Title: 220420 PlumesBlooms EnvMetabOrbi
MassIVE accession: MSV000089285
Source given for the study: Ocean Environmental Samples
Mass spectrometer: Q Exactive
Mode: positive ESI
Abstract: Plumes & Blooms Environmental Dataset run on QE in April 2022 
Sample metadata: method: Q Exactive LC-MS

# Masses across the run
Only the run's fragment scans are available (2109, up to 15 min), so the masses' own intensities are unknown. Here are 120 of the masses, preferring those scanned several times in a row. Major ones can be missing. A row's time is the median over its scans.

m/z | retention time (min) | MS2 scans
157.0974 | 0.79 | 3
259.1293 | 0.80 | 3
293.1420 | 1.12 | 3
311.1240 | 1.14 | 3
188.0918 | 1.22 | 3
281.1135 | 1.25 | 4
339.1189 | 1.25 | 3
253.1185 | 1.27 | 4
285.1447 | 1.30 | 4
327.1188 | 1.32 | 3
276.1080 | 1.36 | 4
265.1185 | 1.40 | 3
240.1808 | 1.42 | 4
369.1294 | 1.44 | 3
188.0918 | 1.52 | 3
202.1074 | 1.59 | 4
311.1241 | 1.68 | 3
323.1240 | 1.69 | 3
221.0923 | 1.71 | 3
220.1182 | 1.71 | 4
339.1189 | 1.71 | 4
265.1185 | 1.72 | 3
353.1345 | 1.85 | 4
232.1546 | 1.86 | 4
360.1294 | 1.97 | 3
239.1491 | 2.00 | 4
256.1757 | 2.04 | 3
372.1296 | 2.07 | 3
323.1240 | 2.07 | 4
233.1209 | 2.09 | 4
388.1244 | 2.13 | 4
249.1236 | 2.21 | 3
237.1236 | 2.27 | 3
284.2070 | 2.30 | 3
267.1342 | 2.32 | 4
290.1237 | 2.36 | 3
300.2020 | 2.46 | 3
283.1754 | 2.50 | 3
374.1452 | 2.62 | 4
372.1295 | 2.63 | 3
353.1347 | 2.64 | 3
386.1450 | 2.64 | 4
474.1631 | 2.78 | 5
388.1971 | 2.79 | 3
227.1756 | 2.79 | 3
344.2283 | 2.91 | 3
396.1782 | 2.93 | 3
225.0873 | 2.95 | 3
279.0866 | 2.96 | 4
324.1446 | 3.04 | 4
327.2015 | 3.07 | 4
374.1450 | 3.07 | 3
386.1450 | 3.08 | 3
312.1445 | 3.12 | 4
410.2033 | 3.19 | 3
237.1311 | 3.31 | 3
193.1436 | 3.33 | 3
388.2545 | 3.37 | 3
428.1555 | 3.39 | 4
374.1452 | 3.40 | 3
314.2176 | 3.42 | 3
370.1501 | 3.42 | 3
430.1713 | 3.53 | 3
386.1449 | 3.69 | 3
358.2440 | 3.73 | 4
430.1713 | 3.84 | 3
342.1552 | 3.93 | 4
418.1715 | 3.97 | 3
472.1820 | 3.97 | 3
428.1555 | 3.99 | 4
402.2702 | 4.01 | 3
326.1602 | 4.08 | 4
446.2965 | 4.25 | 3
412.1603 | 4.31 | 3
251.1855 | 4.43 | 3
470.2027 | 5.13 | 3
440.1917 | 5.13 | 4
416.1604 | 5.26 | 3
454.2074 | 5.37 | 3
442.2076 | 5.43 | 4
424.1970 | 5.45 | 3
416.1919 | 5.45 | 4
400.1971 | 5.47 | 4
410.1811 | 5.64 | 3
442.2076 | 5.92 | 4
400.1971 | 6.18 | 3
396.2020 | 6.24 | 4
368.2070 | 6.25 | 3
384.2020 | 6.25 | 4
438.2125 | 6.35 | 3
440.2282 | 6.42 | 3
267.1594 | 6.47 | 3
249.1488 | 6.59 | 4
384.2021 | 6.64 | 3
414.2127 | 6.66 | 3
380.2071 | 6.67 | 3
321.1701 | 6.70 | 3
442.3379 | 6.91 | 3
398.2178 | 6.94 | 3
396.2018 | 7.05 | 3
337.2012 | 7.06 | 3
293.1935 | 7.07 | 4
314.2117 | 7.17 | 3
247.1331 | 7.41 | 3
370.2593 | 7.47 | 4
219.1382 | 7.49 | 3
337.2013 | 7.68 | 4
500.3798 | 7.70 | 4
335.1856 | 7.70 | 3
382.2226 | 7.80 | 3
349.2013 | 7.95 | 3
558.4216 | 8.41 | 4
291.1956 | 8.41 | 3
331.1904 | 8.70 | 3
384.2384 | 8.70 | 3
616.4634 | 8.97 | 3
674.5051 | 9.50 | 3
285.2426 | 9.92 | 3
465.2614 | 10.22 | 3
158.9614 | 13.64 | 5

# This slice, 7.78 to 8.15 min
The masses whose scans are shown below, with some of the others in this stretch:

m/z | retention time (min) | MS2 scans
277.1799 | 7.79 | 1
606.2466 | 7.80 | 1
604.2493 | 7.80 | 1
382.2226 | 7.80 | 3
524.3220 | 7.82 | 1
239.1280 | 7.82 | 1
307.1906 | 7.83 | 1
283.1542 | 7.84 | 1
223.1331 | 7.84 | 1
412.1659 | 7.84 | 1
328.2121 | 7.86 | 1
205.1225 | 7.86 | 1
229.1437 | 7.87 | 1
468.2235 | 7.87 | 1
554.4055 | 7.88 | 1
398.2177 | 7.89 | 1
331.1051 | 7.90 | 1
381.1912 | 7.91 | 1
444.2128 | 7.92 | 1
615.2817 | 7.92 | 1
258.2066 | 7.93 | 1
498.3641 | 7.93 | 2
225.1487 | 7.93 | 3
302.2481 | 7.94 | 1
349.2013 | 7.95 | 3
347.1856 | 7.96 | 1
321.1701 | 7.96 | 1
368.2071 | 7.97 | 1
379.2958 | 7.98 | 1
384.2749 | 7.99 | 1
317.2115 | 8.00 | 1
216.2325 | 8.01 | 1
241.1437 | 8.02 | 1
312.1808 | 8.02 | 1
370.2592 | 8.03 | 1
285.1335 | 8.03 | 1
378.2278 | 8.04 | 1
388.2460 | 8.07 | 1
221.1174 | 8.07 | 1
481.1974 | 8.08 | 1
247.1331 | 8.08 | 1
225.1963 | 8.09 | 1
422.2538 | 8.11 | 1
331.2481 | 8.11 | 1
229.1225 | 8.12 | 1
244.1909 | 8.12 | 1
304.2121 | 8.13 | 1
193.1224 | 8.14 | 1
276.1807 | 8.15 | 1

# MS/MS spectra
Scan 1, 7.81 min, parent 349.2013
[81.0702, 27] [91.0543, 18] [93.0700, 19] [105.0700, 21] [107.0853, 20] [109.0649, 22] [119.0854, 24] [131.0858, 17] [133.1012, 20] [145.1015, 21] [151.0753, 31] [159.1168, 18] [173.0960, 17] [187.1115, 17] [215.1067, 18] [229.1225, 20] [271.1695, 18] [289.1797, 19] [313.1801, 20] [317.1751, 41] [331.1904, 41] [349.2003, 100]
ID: The ion is C20H29O5+. Estimated probability 1.00.
Peaks: 81.0702 C6H9+ | 91.0543 C7H7+ | 93.0700 C7H9+ | 105.0700 C8H9+ | 107.0853 C8H11+ | 109.0649 C7H9O+ | 119.0854 C9H11+ | 131.0858 C10H11+ | 133.1012 C10H13+ | 145.1015 C11H13+ | 151.0753 C9H11O2+ | 159.1168 C12H15+ | 173.0960 C12H13O+ | 187.1115 C13H15O+ | 215.1067 C14H15O2+ | 229.1225 C15H17O2+ | 271.1695 C18H23O2+ loss of C2H6O3 | 289.1797 C18H25O3+ loss of C2H4O2 | 313.1801 C20H25O3+ loss of 2 H2O | 317.1751 C19H25O4+ loss of CH4O | 331.1904 C20H27O4+ loss of H2O | 349.2003 precursor

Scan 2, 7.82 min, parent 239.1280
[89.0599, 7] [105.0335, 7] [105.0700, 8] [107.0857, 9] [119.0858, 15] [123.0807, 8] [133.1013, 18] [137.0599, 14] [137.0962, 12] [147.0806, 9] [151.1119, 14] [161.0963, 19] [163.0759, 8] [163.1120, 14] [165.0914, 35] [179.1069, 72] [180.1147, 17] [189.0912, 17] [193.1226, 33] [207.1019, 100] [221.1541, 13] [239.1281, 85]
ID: Ion C13H19O4+, likely [M+H]+ of C13H18O4; structure open. Estimated probability 0.96.
Peaks: 89.0599 C4H9O2+ | 105.0335 C7H5O+ | 105.0700 C8H9+ | 107.0857 C8H11+ | 119.0858 C9H11+ | 123.0807 C8H11O+ | 133.1013 C10H13+ | 137.0599 C8H9O2+ | 137.0962 C9H13O+ | 147.0806 C10H11O+ loss of C3H8O3 | 151.1119 C10H15O+ loss of C3H4O3 | 161.0963 C11H13O+ loss of C2H6O3 | 163.0759 C10H11O2+ loss of C3H8O2 | 163.1120 C11H15O+ loss of C2H4O3 | 165.0914 C10H13O2+ loss of C3H6O2 | 179.1069 C11H15O2+ loss of C2H4O2 | 180.1147 C11H16O2+• | 189.0912 C12H13O2+ | 193.1226 C12H17O2+ loss of CH2O2 | 207.1019 C12H15O3+ loss of CH4O | 239.1281 precursor

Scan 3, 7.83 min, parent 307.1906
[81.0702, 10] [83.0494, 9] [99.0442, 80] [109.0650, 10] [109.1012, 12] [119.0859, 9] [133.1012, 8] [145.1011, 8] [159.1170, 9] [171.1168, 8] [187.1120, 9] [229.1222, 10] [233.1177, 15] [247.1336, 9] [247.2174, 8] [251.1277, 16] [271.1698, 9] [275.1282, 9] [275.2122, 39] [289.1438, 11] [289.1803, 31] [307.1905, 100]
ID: The ion is C18H27O4+. Estimated probability 1.00.
Peaks: 81.0702 C6H9+ | 83.0494 C5H7O+ | 99.0442 C5H7O2+ | 109.0650 C7H9O+ | 109.1012 C8H13+ | 119.0859 C9H11+ | 133.1012 C10H13+ | 145.1011 C11H13+ | 159.1170 C12H15+ | 171.1168 C13H15+ | 187.1120 C13H15O+ | 229.1222 C15H17O2+ | 233.1177 C14H17O3+ loss of C4H10O | 247.1336 C15H19O3+ loss of C3H8O | 251.1277 C14H19O4+ loss of C4H8 | 271.1698 C18H23O2+ loss of 2 H2O | 289.1803 C18H25O3+ loss of H2O | 307.1905 precursor

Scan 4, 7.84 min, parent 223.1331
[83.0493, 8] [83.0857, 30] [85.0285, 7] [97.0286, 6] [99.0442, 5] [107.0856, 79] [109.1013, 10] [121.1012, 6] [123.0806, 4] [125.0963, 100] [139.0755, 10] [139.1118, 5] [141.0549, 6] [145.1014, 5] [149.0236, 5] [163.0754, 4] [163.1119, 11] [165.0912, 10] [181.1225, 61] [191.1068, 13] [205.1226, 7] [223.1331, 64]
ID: The ion is C13H19O3+. Estimated probability 0.99.
Peaks: 83.0493 C5H7O+ | 83.0857 C6H11+ | 85.0285 C4H5O2+ | 97.0286 C5H5O2+ | 99.0442 C5H7O2+ | 107.0856 C8H11+ | 109.1013 C8H13+ | 121.1012 C9H13+ | 123.0806 C8H11O+ | 125.0963 C8H13O+ loss of C5H6O2 | 139.0755 C8H11O2+ loss of C5H8O | 139.1118 C9H15O+ loss of C4H4O2 | 141.0549 C7H9O3+ loss of C6H10 | 145.1014 C11H13+ loss of C2H6O3 | 163.0754 C10H11O2+ loss of C3H8O | 163.1119 C11H15O+ loss of C2H4O2 | 165.0912 C10H13O2+ loss of C3H6O | 181.1225 C11H17O2+ loss of C2H2O | 191.1068 C12H15O2+ loss of CH4O | 205.1226 C13H17O2+ loss of H2O | 223.1331 precursor

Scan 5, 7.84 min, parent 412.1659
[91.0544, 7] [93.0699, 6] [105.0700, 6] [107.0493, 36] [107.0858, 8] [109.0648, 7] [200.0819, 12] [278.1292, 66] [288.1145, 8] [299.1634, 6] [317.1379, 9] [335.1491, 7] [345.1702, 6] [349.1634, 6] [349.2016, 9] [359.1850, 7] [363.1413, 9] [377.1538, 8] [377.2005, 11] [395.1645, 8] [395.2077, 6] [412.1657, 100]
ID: Best structure, with high confidence: Coelenteramide, O=C(Cc1ccc(O)cc1)Nc1ncc(-c2ccc(O)cc2)nc1Cc1ccccc1 (C25H21N3O3, [M+H]+). Estimated probability 0.91.
Structure candidates for C25H21N3O3 [M+H]+, most likely first: Coelenteramide, O=C(Cc1ccc(O)cc1)Nc1ncc(-c2ccc(O)cc2)nc1Cc1ccccc1, p=91% | none of these, p=9%
Peaks: 91.0544 C7H7+ benzyl/tropylium | 93.0699 C7H9+ (*Cc1ccccc1) | 105.0700 C8H9+ | 107.0493 C7H7O+ hydroxybenzyl | 107.0858 C8H11+ | 109.0648 C7H9O+ (*Cc1ccc(O)cc1) | 200.0819 C11H10N3O+ | 278.1292 C17H16N3O+ (*Nc1ncc(-c2ccc(O)cc2)nc1Cc1ccccc1) | 288.1145 C20H16O2+• | 377.1538 C25H19N3O+• | 412.1657 precursor

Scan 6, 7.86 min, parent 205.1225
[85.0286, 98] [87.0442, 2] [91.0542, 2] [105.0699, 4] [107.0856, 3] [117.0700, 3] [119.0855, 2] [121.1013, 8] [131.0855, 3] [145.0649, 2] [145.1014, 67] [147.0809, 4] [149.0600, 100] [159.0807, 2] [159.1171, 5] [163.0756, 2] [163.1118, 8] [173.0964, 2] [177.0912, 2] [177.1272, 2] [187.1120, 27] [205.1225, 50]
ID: The ion is C13H17O2+. Estimated probability 1.00.
Peaks: 85.0286 C4H5O2+ | 105.0699 C8H9+ | 121.1013 C9H13+ loss of C4H4O2 | 145.1014 C11H13+ loss of C2H4O2 | 149.0600 C9H9O2+ loss of C4H8 | 159.1171 C12H15+ loss of CH2O2 | 163.1118 C11H15O+ loss of C2H2O | 187.1120 C13H15O+ loss of H2O | 205.1225 precursor

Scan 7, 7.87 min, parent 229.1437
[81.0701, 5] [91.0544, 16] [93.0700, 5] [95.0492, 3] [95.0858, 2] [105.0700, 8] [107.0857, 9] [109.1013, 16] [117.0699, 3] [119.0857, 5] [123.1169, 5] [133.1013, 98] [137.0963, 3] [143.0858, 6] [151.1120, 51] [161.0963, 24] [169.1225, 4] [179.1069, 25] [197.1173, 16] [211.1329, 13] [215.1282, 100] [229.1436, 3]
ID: The ion is C12H21O4+. Estimated probability 1.00.
Peaks: 81.0701 C6H9+ | 91.0544 C7H7+ | 93.0700 C7H9+ | 105.0700 C8H9+ | 107.0857 C8H11+ | 109.1013 C8H13+ | 119.0857 C9H11+ | 123.1169 C9H15+ | 133.1013 C10H13+ | 143.0858 C11H11+ | 151.1120 C10H15O+ loss of C2H6O3 | 161.0963 C11H13O+ | 179.1069 C11H15O2+ | 197.1173 C11H17O3+ loss of CH4O | 211.1329 C12H19O3+ loss of H2O | 215.1282 C11H19O4+ loss of CH2 | 229.1436 precursor

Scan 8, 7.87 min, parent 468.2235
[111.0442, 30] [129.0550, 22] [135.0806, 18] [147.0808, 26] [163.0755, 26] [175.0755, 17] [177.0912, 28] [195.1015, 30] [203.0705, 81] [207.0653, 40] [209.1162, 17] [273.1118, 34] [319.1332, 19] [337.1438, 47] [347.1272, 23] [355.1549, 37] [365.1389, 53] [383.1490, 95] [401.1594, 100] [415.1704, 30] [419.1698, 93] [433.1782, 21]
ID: Ion C23H34NO9+, likely [M+NH4]+ of C23H30O9; structure open. Estimated probability 0.99.
Peaks: 111.0442 C6H7O2+ | 129.0550 C6H9O3+ | 135.0806 C9H11O+ | 147.0808 C10H11O+ | 163.0755 C10H11O2+ | 175.0755 C11H11O2+ | 177.0912 C11H13O2+ | 195.1015 C11H15O3+ | 203.0705 C12H11O3+ | 207.0653 C11H11O4+ | 273.1118 C16H17O4+ | 319.1332 C21H19O3+ | 337.1438 C21H21O4+ | 355.1549 C21H23O5+ | 365.1389 C22H21O5+ | 383.1490 C22H23O6+ | 401.1594 C22H25O7+ | 419.1698 C22H27O8+

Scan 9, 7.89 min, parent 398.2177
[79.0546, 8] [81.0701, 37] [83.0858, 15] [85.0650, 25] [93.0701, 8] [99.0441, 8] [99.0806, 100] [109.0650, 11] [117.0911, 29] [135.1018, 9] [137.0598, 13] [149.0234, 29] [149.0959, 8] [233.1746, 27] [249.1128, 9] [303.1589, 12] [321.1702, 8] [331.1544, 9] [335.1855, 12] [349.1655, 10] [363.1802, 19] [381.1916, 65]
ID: Ion C20H32NO7+, likely [M+NH4]+ of C20H28O7; structure open. Estimated probability 0.97.
Peaks: 79.0546 C6H7+ | 81.0701 C6H9+ | 83.0858 C6H11+ | 85.0650 C5H9O+ | 93.0701 C7H9+ | 99.0441 C5H7O2+ | 99.0806 C6H11O+ | 109.0650 C7H9O+ | 117.0911 C6H13O2+ | 135.1018 C6H15O3+ | 137.0598 C8H9O2+ | 149.0234 C8H5O3+ | 149.0959 C10H13O+ | 233.1746 C12H25O4+ | 249.1128 C14H17O4+ | 303.1589 C18H23O4+ | 321.1702 C18H25O5+ loss of C2H7NO2 | 331.1544 C19H23O5+ | 335.1855 C19H27O5+ loss of CH5NO2 | 349.1655 C19H25O6+ | 363.1802 C20H27O6+ loss of H2O + NH3 | 381.1916 C20H29O7+ loss of NH3

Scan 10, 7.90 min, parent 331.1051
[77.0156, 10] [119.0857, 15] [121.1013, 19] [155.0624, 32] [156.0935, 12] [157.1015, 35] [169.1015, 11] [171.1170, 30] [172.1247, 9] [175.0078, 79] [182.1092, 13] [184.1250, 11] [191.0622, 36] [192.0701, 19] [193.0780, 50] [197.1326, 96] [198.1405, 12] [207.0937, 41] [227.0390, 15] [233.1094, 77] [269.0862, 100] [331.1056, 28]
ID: Small ions: 169.1015 C13H13+, 157.1015 C12H13+, 121.1013 C9H13+, 119.0857 C9H11+. No formula scored well. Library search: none.

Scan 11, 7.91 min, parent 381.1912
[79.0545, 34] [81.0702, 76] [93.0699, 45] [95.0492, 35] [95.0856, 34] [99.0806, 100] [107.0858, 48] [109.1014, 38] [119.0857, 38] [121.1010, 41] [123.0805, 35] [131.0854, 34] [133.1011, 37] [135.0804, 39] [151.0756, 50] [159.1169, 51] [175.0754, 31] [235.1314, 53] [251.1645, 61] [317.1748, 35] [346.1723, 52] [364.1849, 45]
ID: Comes out with scan 9, and the two masses fit one molecule, C20H28O7, as [M+NH4]+ there and [M+H]+ here. The ion is then C20H29O7+.
Peaks: 79.0545 C6H7+ | 81.0702 C6H9+ | 93.0699 C7H9+ | 95.0492 C6H7O+ | 95.0856 C7H11+ | 99.0806 C6H11O+ | 107.0858 C8H11+ | 109.1014 C8H13+ | 119.0857 C9H11+ | 121.1010 C9H13+ | 123.0805 C8H11O+ | 131.0854 C10H11+ | 133.1011 C10H13+ | 135.0804 C9H11O+ | 151.0756 C9H11O2+ | 159.1169 C12H15+ | 175.0754 C11H11O2+ | 251.1645 C15H23O3+ | 317.1748 C19H25O4+ loss of CH2O2 + H2O

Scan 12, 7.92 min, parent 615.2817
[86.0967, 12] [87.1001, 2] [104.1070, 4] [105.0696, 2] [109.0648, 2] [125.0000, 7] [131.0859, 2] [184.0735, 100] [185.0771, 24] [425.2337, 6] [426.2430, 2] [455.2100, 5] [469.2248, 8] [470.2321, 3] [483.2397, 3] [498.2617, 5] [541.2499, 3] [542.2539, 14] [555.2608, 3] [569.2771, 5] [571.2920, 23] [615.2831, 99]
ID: Losses from the precursor: CO2 to 571.2920. Small ions: 86.0967 C5H12N+. Ranked ion formulas (unconfirmed): C34H39N4O7+ 0.21. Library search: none.

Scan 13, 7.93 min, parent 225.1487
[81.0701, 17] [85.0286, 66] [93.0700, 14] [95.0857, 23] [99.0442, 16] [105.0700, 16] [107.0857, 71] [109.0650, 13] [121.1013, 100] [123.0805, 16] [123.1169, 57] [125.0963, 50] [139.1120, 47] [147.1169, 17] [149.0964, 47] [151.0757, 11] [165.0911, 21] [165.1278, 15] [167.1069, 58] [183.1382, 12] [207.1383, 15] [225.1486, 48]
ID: The ion is C13H21O3+. Estimated probability 1.00.
Peaks: 81.0701 C6H9+ | 85.0286 C4H5O2+ | 93.0700 C7H9+ | 95.0857 C7H11+ | 99.0442 C5H7O2+ | 105.0700 C8H9+ | 107.0857 C8H11+ | 109.0650 C7H9O+ | 121.1013 C9H13+ | 123.0805 C8H11O+ | 123.1169 C9H15+ | 125.0963 C8H13O+ | 139.1120 C9H15O+ loss of C4H6O2 | 147.1169 C11H15+ loss of C2H6O3 | 149.0964 C10H13O+ loss of C3H8O2 | 151.0757 C9H11O2+ loss of C4H10O | 165.0911 C10H13O2+ loss of C3H8O | 165.1278 C11H17O+ loss of C2H4O2 | 167.1069 C10H15O2+ loss of C3H6O | 183.1382 C11H19O2+ loss of C2H2O | 207.1383 C13H19O2+ loss of H2O | 225.1486 precursor

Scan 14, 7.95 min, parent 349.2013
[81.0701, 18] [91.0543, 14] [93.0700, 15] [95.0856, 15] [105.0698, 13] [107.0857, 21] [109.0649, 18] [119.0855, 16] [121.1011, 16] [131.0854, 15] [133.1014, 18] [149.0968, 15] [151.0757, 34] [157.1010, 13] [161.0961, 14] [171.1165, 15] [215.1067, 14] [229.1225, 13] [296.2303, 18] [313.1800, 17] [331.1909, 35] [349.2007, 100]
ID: The ion is C20H29O5+. Estimated probability 1.00.
Peaks: 81.0701 C6H9+ | 91.0543 C7H7+ | 93.0700 C7H9+ | 95.0856 C7H11+ | 105.0698 C8H9+ | 107.0857 C8H11+ | 109.0649 C7H9O+ | 119.0855 C9H11+ | 121.1011 C9H13+ | 131.0854 C10H11+ | 133.1014 C10H13+ | 149.0968 C10H13O+ | 151.0757 C9H11O2+ | 157.1010 C12H13+ | 161.0961 C11H13O+ | 171.1165 C13H15+ | 215.1067 C14H15O2+ | 229.1225 C15H17O2+ | 313.1800 C20H25O3+ loss of 2 H2O | 331.1909 C20H27O4+ loss of H2O | 349.2007 precursor

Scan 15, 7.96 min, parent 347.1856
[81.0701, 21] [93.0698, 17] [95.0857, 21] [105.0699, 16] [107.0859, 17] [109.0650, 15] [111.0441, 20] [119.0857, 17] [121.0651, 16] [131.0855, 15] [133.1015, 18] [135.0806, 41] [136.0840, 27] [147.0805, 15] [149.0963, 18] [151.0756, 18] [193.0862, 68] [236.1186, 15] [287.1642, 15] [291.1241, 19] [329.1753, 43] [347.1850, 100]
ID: The ion is C20H27O5+. Estimated probability 1.00.
Peaks: 81.0701 C6H9+ | 93.0698 C7H9+ | 95.0857 C7H11+ | 105.0699 C8H9+ | 107.0859 C8H11+ | 109.0650 C7H9O+ | 111.0441 C6H7O2+ | 119.0857 C9H11+ | 121.0651 C8H9O+ | 131.0855 C10H11+ | 133.1015 C10H13+ | 135.0806 C9H11O+ | 147.0805 C10H11O+ | 149.0963 C10H13O+ | 151.0756 C9H11O2+ | 193.0862 C11H13O3+ | 287.1642 C18H23O3+ loss of C2H4O2 | 329.1753 C20H25O4+ loss of H2O | 347.1850 precursor

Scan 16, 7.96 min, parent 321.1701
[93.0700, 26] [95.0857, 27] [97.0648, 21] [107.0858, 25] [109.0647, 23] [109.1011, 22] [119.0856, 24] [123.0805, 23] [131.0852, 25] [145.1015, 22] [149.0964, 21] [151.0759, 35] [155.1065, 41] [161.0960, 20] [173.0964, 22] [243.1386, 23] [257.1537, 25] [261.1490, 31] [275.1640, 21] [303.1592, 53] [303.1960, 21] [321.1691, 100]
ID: The ion is C18H25O5+. Estimated probability 1.00.
Peaks: 93.0700 C7H9+ | 95.0857 C7H11+ | 97.0648 C6H9O+ | 107.0858 C8H11+ | 109.0647 C7H9O+ | 109.1011 C8H13+ | 119.0856 C9H11+ | 123.0805 C8H11O+ | 131.0852 C10H11+ | 145.1015 C11H13+ | 149.0964 C10H13O+ | 151.0759 C9H11O2+ | 155.1065 C9H15O2+ | 161.0960 C11H13O+ | 173.0964 C12H13O+ | 243.1386 C16H19O2+ loss of C2H6O3 | 257.1537 C17H21O2+ loss of CH2O2 + H2O | 261.1490 C16H21O3+ loss of C2H4O2 | 275.1640 C17H23O3+ loss of CH2O2 | 303.1592 C18H23O4+ loss of H2O | 321.1691 precursor

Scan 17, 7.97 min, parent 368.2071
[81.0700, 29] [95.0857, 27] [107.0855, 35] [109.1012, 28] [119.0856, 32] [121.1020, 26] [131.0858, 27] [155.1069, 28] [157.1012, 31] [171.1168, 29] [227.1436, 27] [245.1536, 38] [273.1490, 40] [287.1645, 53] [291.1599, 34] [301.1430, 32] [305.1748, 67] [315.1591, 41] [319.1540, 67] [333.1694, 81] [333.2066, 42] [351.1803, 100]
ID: Ion C19H30NO6+, likely [M+NH4]+ of C19H26O6; structure open. Estimated probability 0.97.
Peaks: 81.0700 C6H9+ | 95.0857 C7H11+ | 107.0855 C8H11+ | 109.1012 C8H13+ | 119.0856 C9H11+ | 121.1020 C9H13+ | 131.0858 C10H11+ | 155.1069 C9H15O2+ | 157.1012 C12H13+ | 171.1168 C13H15+ | 227.1436 C16H19O+ | 245.1536 C16H21O2+ | 273.1490 C17H21O3+ | 287.1645 C18H23O3+ | 291.1599 C17H23O4+ loss of C2H7NO2 | 301.1430 C18H21O4+ | 305.1748 C18H25O4+ loss of CH5NO2 | 315.1591 C19H23O4+ loss of 2 H2O + NH3 | 319.1540 C18H23O5+ | 333.1694 C19H25O5+ loss of H2O + NH3 | 351.1803 C19H27O6+ loss of NH3

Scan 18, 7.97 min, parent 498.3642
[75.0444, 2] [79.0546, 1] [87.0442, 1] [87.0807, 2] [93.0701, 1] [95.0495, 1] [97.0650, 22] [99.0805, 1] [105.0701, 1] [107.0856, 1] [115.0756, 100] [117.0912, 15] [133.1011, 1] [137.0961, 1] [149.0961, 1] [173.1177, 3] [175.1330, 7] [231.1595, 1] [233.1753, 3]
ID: Ion C24H52NO9+, likely [M+NH4]+ of C24H48O9; structure open. Estimated probability 0.92.
Peaks: 97.0650 C6H9O+ | 115.0756 C6H11O2+ | 117.0912 C6H13O2+ | 175.1330 C9H19O3+

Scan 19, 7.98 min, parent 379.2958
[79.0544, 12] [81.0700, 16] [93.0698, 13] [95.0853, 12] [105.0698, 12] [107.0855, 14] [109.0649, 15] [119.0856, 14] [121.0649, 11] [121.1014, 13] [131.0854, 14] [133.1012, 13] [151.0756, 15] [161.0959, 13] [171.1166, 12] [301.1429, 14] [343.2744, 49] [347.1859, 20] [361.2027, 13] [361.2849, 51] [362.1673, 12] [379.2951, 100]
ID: Tentative composition C22H39N2O3+. The call may need more than this one scan. Estimated probability 0.65.
Peaks: 79.0544 C6H7+ | 81.0700 C6H9+ | 93.0698 C7H9+ | 95.0853 C7H11+ | 105.0698 C8H9+ | 107.0855 C8H11+ | 109.0649 C7H9O+ | 119.0856 C9H11+ | 121.0649 C8H9O+ | 121.1014 C9H13+ | 131.0854 C10H11+ | 133.1012 C10H13+ | 151.0756 C9H11O2+ | 161.0959 C11H13O+ | 171.1166 C13H15+ | 343.2744 C22H35N2O+ loss of 2 H2O | 361.2849 C22H37N2O2+ loss of H2O | 379.2951 precursor

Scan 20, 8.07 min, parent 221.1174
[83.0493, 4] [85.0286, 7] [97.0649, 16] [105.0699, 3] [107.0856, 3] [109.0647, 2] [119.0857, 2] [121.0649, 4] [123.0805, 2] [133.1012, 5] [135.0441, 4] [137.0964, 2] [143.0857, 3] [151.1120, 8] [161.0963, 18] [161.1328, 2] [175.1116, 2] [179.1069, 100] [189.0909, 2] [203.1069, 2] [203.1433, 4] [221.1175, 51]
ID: The ion is C13H17O3+. Estimated probability 1.00.
Peaks: 85.0286 C4H5O2+ | 97.0649 C6H9O+ | 133.1012 C10H13+ loss of C3H4O3 | 151.1120 C10H15O+ loss of C3H2O2 | 161.0963 C11H13O+ loss of C2H4O2 | 179.1069 C11H15O2+ loss of C2H2O | 221.1175 precursor

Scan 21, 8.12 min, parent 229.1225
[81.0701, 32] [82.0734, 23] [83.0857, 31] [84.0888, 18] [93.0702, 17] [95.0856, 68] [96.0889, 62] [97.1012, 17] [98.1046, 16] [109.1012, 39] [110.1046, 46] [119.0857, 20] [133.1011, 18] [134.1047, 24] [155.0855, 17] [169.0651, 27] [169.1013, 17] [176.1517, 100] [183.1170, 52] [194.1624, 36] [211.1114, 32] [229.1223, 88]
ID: Ion C15H17O2+, likely [M+H]+ of C15H16O2; structure open. Estimated probability 0.85.
Peaks: 81.0701 C6H9+ | 83.0857 C6H11+ | 93.0702 C7H9+ | 95.0856 C7H11+ | 97.1012 C7H13+ | 109.1012 C8H13+ | 119.0857 C9H11+ | 133.1011 C10H13+ loss of C5H4O2 | 155.0855 C12H11+ loss of C3H6O2 | 169.0651 C12H9O+ loss of C3H8O | 169.1013 C13H13+ loss of C2H4O2 | 183.1170 C14H15+ loss of CH2O2 | 211.1114 C15H15O+ loss of H2O | 229.1223 precursor

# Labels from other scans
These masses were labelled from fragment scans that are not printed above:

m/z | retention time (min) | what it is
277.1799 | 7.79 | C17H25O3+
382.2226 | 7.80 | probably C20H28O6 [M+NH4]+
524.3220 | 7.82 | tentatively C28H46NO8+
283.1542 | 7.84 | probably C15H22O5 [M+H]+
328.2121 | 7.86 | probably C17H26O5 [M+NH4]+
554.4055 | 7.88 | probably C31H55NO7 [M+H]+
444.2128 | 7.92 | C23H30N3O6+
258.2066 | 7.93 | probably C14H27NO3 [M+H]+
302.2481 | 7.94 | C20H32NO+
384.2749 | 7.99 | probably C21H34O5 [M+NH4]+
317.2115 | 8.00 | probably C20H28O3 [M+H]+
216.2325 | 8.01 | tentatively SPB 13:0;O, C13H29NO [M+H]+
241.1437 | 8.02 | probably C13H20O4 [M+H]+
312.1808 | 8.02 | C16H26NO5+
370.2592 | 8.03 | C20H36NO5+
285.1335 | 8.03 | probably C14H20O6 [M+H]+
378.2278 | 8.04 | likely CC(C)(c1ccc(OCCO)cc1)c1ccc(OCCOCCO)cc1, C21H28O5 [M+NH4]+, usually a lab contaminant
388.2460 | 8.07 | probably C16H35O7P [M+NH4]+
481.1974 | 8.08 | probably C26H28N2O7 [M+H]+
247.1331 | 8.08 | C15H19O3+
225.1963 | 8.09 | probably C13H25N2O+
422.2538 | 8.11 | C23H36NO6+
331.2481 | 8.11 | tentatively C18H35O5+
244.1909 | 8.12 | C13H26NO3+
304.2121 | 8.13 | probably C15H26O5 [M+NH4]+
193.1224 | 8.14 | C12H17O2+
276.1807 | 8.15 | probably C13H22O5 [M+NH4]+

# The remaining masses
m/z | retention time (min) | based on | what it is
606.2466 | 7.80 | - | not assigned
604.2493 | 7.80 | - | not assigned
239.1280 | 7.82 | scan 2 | probably C13H18O4 [M+H]+
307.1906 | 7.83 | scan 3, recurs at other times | C18H27O4+ (perhaps background, or a peak's tail)
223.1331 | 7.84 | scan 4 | C13H19O3+
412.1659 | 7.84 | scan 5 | Coelenteramide, C25H21N3O3 [M+H]+
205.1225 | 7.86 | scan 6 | C13H17O2+
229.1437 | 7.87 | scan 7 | C12H21O4+
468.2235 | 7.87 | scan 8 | probably C23H30O9 [M+NH4]+
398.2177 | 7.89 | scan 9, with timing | probably [M+NH4]+ of the molecule that gives 381.1912 (C20H28O7)
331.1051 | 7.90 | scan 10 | not assigned
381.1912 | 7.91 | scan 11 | probably C20H28O7 [M+H]+
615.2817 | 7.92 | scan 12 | not assigned
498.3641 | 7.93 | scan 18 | probably C24H48O9 [M+NH4]+
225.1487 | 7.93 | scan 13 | C13H21O3+
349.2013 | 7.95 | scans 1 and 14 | C20H29O5+
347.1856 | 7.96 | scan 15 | C20H27O5+
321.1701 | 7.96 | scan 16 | C18H25O5+
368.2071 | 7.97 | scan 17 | probably C19H26O6 [M+NH4]+
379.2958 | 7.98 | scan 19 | tentatively C22H39N2O3+
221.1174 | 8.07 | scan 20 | C13H17O3+
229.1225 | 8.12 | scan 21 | probably C15H16O2 [M+H]+

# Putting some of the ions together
- At 7.91 min, 2 masses probably come from one molecule, C20H28O7: 381.1912 [M+H]+ and 398.2177 [M+NH4]+.